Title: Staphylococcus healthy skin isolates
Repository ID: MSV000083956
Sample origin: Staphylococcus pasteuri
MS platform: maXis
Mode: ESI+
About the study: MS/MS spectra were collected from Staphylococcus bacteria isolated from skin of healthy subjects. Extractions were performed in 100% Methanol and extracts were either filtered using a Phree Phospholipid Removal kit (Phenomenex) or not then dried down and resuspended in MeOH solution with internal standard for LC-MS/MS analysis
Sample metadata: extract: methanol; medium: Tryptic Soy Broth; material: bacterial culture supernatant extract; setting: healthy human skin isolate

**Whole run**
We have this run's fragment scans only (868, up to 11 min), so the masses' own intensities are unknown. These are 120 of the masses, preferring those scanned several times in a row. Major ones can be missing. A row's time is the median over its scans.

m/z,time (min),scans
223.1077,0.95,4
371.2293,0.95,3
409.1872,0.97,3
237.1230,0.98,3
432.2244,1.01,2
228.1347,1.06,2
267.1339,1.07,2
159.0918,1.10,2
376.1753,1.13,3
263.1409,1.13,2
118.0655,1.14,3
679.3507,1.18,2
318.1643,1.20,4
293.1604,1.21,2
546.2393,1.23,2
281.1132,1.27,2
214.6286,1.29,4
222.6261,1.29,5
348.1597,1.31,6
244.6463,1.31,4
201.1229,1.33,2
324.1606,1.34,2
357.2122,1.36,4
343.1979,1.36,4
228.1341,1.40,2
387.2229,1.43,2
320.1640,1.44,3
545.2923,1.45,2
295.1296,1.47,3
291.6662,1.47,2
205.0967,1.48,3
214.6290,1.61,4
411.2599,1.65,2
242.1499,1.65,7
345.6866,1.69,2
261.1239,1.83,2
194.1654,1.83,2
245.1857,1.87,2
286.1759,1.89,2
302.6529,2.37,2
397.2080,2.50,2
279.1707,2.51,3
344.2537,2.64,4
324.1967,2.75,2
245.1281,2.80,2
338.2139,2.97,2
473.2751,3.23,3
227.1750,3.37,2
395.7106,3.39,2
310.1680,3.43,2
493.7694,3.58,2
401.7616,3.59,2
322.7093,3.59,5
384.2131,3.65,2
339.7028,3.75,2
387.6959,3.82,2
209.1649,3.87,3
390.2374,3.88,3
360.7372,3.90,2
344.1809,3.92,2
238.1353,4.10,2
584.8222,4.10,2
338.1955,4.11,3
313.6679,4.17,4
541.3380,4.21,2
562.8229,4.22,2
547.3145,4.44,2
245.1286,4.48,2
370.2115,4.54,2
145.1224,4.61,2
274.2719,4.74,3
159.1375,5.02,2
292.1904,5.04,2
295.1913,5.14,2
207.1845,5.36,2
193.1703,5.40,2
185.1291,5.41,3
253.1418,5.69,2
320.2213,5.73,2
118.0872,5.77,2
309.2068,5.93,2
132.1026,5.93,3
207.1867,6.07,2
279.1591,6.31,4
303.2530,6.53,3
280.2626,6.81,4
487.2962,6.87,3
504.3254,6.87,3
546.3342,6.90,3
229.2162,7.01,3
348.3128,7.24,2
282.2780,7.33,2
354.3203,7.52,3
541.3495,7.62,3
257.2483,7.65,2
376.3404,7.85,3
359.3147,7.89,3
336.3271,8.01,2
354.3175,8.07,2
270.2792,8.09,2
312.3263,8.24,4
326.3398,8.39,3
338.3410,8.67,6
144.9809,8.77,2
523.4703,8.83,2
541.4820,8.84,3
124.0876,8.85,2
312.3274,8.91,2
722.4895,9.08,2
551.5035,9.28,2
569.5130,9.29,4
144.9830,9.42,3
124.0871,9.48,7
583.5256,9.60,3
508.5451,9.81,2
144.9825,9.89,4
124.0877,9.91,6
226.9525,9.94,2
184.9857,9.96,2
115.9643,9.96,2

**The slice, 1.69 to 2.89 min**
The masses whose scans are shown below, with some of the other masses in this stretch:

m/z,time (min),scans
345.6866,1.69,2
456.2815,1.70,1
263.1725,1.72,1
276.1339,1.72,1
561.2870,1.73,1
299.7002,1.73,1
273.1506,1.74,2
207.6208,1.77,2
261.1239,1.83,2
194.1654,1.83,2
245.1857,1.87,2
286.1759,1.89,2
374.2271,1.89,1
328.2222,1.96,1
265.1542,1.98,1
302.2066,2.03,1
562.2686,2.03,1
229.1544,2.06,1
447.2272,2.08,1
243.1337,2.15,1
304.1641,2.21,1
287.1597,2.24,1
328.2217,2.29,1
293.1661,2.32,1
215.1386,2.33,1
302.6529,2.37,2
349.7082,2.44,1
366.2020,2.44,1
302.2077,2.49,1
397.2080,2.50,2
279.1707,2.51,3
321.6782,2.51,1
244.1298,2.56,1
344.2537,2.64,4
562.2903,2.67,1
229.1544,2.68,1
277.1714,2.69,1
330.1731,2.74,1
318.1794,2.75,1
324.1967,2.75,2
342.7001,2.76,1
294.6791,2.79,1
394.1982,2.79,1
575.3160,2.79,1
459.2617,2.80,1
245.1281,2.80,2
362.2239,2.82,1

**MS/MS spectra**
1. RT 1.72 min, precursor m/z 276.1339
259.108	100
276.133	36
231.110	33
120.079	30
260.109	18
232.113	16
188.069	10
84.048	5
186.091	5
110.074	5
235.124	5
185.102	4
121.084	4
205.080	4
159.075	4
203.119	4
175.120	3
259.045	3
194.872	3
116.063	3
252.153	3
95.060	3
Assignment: Tentatively Cyclo(S-Phe-S-Gln), NC(=O)CCC1NC(=O)C(Cc2ccccc2)NC1=O or a related isomer (C14H17N3O3, [M+H]+). (p = 0.61).
Peak assignments: 276.133 C14H18N3O3+ (precursor); 259.108 C14H15N2O3+; 231.110 C13H15N2O2+; 188.069 C11H10NO2+; 186.091 C12H12NO+; 120.079 C8H10N+

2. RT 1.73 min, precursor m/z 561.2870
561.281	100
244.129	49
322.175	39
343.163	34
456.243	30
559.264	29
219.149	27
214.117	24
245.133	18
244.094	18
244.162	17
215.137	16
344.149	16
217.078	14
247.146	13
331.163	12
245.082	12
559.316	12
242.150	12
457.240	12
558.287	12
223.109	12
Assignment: C23H41N6O10+; most likely C23H40N6O10 as [M+H]+. No structure assigned. This scan alone may not settle the call. (p = 0.93).
Peak assignments: 561.281 C23H41N6O10+ (precursor); 457.240 C19H33N6O7+; 456.243 C20H34N5O7+; 344.149 C14H22N3O7+; 244.162 C11H22N3O3+; 244.129 C10H18N3O4+; 242.150 C11H20N3O3+; 223.109 C11H15N2O3+; 219.149 C13H19N2O+; 214.117 C9H16N3O3+

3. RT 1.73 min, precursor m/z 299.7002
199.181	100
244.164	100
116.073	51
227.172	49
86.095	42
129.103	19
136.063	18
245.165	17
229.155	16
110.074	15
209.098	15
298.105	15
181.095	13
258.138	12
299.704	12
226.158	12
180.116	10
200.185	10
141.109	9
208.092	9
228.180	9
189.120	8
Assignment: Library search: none. Formula: undetermined. Low-mass fragments fit 86.095 C5H12N+. Commonly read as 86.095 (leucine or isoleucine immonium), though other structures fit.

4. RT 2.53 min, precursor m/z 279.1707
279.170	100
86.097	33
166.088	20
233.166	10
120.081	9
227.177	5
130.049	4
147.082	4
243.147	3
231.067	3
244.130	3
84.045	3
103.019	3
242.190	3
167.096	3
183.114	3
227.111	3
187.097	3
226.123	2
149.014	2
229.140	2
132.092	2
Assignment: C15H23N2O3+; most likely C15H22N2O3 as [M+H]+. No structure assigned. (p = 0.86). Class: Carboxylic acids and derivatives.
Peak assignments: 279.170 C15H23N2O3+ (precursor); 244.130 C15H18NO2+; 243.147 C15H19N2O+; 233.166 C14H21N2O+; 226.123 C15H16NO+; 183.114 C9H15N2O2+; 130.049 C5H8NO3+; 120.081 C8H10N+; 86.097 C5H12N+; 84.045 C4H6NO+

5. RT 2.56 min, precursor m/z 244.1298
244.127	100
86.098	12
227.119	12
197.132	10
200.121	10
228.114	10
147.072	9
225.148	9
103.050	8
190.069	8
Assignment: Ion formula probably C10H18N3O4+. This scan alone may not settle the call.

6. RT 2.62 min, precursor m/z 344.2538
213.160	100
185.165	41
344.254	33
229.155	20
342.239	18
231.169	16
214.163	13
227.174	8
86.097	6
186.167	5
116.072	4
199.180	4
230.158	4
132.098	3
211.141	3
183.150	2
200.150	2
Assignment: Tentatively Ile-Val-Leu, CCC(C)C(N)C(=O)NC(C(=O)NC(CC(C)C)C(=O)O)C(C)C or a related isomer (C17H33N3O4, [M+H]+). (p = 0.51). Class: Polypeptides.
Peak assignments: 344.254 C17H34N3O4+ (precursor); 231.169 C11H23N2O3+; 229.155 C11H21N2O3+; 227.174 C12H23N2O2+; 213.160 C11H21N2O2+; 185.165 C10H21N2O+; 116.072 C5H10NO2+; 86.097 C5H12N+

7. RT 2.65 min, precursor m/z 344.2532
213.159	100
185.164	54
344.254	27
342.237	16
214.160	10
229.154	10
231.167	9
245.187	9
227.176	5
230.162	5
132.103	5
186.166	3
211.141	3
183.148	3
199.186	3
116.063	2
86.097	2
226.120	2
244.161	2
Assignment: Tentatively Ile-Val-Leu, CCC(C)C(N)C(=O)NC(C(=O)NC(CC(C)C)C(=O)O)C(C)C or a related isomer (C17H33N3O4, [M+H]+). (p = 0.50). Class: Polypeptides.
Peak assignments: 344.254 C17H34N3O4+ (precursor); 245.187 C12H25N2O3+; 231.167 C11H23N2O3+; 229.154 C11H21N2O3+; 227.176 C12H23N2O2+; 213.159 C11H21N2O2+; 185.164 C10H21N2O+; 132.103 C6H14NO2+

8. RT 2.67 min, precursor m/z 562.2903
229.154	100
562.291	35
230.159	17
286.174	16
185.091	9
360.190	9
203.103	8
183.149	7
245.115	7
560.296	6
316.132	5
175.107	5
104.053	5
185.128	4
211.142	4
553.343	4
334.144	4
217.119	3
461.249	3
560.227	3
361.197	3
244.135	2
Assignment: C24H44N5O8S+; most likely C24H43N5O8S as [M+H]+. No structure assigned. (p = 0.84).
Peak assignments: 562.291 C24H44N5O8S+ (precursor); 229.154 C11H21N2O3+; 203.103 C8H15N2O4+; 185.128 C9H17N2O2+; 185.091 C8H13N2O3+; 183.149 C10H19N2O+; 175.107 C7H15N2O3+; 104.053 C4H10NS+

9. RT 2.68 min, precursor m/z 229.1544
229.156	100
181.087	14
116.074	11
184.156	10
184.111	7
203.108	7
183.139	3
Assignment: Ion formula C11H21N2O3+; adduct and structure open. This scan alone may not settle the call.

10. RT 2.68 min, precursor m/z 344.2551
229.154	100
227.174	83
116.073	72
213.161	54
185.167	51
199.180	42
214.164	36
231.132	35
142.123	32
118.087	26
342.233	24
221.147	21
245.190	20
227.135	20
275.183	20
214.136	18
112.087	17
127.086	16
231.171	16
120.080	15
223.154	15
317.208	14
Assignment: C17H34N3O4+; most likely C17H33N3O4 as [M+H]+. No structure assigned. (p = 0.92). Class: Polypeptides. This scan alone may not settle the call.
Peak assignments: 231.171 C11H23N2O3+; 231.132 C10H19N2O4+; 229.154 C11H21N2O3+; 227.174 C12H23N2O2+; 221.147 C9H21N2O4+; 199.180 C11H23N2O+; 142.123 C8H16NO+; 127.086 C6H11N2O+; 120.080 C8H10N+; 118.087 C5H12NO2+; 112.087 C5H10N3+

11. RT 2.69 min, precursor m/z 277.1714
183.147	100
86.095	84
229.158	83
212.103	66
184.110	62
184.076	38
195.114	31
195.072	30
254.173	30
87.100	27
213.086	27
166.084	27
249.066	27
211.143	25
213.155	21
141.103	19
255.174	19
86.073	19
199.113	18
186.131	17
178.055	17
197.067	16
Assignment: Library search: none. Formula: undetermined. Precursor loses CH2O2 + H2O to 213.155. Low-mass fragments fit 86.095 C5H12N+.

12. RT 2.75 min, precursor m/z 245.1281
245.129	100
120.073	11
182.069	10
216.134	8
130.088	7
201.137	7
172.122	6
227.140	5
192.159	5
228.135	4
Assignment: Ion formula probably C14H17N2O2+. This scan alone may not settle the call.

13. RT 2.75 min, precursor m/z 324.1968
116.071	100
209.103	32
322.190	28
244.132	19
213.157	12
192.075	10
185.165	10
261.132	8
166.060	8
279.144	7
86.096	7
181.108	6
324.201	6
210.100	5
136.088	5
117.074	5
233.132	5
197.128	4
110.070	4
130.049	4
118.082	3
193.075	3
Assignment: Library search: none. Formula: undetermined. Low-mass fragments fit 116.071 C5H10NO2+, 86.096 C5H12N+.

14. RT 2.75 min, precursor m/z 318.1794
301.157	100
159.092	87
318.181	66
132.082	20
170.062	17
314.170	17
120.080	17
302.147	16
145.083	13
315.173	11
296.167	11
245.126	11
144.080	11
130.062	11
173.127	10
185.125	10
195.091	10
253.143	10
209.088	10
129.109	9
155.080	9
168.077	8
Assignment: C17H24N3O3+; most likely C17H23N3O3 as [M+H]+. No structure assigned. (p = 0.88). Class: Carboxylic acids and derivatives.
Peak assignments: 318.181 C17H24N3O3+ (precursor); 302.147 C16H20N3O3+; 301.157 C17H21N2O3+; 245.126 C14H17N2O2+; 173.127 C8H17N2O2+; 168.077 C7H10N3O2+; 159.092 C10H11N2+; 155.080 C7H11N2O2+; 144.080 C10H10N+; 132.082 C9H10N+; 120.080 C8H10N+

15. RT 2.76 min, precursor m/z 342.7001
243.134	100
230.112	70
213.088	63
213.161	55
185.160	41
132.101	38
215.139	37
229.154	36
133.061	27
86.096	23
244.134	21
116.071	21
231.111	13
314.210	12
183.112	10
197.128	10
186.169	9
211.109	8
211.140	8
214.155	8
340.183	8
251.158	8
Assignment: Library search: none. Formula: undetermined. Low-mass fragments fit 116.071 C5H10NO2+, 86.096 C5H12N+. Commonly read as 86.096 (leucine or isoleucine immonium), though other structures fit.

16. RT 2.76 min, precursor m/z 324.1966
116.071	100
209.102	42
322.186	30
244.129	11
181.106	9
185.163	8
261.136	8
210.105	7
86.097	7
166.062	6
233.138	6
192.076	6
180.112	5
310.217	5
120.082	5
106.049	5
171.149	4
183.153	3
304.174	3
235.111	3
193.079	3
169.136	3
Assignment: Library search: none. Formula: undetermined. Low-mass fragments fit 116.071 C5H10NO2+, 86.097 C5H12N+.

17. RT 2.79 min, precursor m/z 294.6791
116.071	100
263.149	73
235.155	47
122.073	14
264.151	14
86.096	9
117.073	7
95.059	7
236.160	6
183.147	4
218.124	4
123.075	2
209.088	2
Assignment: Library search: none. Formula: undetermined. Low-mass fragments fit 86.096 C5H12N+.

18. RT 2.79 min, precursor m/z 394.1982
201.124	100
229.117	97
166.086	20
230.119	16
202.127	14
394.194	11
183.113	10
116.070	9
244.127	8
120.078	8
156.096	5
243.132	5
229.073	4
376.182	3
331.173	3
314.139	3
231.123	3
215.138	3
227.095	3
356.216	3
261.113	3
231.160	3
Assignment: Tentatively Asp-Ile-Phe, CCC(C)C(NC(=O)C(N)CC(=O)O)C(=O)NC(Cc1ccccc1)C(=O)O or a related isomer (C19H27N3O6, [M+H]+). (p = 0.50).
Possible structures for C19H27N3O6 [M+H]+ (probability): Asp-Ile-Phe, CCC(C)C(NC(=O)C(N)CC(=O)O)C(=O)NC(Cc1ccccc1)C(=O)O, p=6%; Asp-Leu-Phe, CC(C)CC(NC(=O)C(N)CC(=O)O)C(=O)NC(Cc1ccccc1)C(=O)O, p=4%; none of these, p=90%
Peak assignments: 394.194 C19H28N3O6+ (precursor); 244.127 C10H18N3O4+; 243.132 C11H19N2O4+; 229.117 C10H17N2O4+; 201.124 C9H17N2O3+; 183.113 C9H15N2O2+; 166.086 C9H12NO2+; 116.070 C5H10NO2+

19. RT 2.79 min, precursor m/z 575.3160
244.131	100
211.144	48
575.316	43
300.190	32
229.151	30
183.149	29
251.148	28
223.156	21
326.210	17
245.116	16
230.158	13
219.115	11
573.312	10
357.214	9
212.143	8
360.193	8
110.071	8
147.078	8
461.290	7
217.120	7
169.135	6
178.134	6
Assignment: C26H44N6NaO7+; most likely C26H44N6O7 as [M+Na]+. No structure assigned. This ion alone may not settle the call. (p = 0.87).
Peak assignments: 229.151 C9H22N2NaO3+; 183.149 C10H19N2O+; 178.134 C10H16N3+; 169.135 C9H17N2O+; 110.071 C5H8N3+

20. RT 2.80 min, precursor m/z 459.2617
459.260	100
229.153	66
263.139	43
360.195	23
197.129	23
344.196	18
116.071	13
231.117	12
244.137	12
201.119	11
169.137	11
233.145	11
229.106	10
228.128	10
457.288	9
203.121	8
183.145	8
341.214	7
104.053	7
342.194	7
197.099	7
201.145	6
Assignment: C24H35N4O5+; most likely C24H34N4O5 as [M+H]+. No structure assigned. This scan alone may not settle the call. (p = 0.71).
Peak assignments: 459.260 C24H35N4O5+ (precursor); 344.196 C19H26N3O3+; 342.194 C23H24N3+; 263.139 C14H19N2O3+; 231.117 C18H15+; 229.153 C11H21N2O3+; 197.129 C10H17N2O2+; 116.071 C5H10NO2+

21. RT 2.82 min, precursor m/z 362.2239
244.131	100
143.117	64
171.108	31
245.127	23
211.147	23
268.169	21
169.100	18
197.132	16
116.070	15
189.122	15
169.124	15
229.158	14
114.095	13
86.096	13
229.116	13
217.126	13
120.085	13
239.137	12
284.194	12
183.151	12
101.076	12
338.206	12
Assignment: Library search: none. Formula: undetermined. Low-mass fragments fit 116.070 C5H10NO2+, 86.096 C5H12N+.

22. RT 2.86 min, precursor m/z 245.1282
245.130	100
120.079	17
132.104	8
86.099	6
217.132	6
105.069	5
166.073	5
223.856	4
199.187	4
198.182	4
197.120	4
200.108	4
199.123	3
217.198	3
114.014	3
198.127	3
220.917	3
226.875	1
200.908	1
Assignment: Ion formula probably C14H17N2O2+.

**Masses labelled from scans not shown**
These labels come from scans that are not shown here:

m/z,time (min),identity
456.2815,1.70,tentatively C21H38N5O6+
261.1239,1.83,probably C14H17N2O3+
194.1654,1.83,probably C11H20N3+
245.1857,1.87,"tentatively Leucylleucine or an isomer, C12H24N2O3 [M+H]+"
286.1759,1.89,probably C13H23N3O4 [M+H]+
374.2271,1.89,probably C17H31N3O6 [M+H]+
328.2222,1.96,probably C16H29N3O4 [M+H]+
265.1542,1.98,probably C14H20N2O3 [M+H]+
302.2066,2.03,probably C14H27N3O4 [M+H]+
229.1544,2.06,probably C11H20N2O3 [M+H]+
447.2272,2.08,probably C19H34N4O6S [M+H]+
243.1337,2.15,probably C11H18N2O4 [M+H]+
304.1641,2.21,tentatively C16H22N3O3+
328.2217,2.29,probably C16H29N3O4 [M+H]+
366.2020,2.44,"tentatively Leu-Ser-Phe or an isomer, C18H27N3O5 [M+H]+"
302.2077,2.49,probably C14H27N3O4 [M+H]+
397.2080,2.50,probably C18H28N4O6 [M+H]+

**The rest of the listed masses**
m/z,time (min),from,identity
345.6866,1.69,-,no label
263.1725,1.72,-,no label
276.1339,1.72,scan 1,"tentatively Cyclo(S-Phe-S-Gln) or an isomer, C14H17N3O3 [M+H]+"
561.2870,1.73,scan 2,probably C23H40N6O10 [M+H]+
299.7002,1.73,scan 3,no label
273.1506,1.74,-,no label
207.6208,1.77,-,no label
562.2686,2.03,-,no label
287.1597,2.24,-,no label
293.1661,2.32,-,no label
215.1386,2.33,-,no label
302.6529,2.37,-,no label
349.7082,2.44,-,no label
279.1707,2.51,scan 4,probably C15H22N2O3 [M+H]+
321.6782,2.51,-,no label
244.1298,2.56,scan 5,tentatively C10H18N3O4+
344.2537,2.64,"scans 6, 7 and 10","tentatively Ile-Val-Leu or an isomer, C17H33N3O4 [M+H]+"
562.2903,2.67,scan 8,probably C24H43N5O8S [M+H]+
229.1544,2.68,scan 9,probably C11H21N2O3+
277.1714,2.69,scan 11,no label
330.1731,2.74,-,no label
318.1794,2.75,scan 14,probably C17H23N3O3 [M+H]+
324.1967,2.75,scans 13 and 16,no label
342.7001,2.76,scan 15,no label
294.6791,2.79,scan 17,no label
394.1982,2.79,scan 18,"tentatively Asp-Ile-Phe or an isomer, C19H27N3O6 [M+H]+"
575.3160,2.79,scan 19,probably C26H44N6O7 [M+Na]+
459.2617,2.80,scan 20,probably C24H34N4O5 [M+H]+
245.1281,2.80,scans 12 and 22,tentatively C14H17N2O2+
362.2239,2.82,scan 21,no label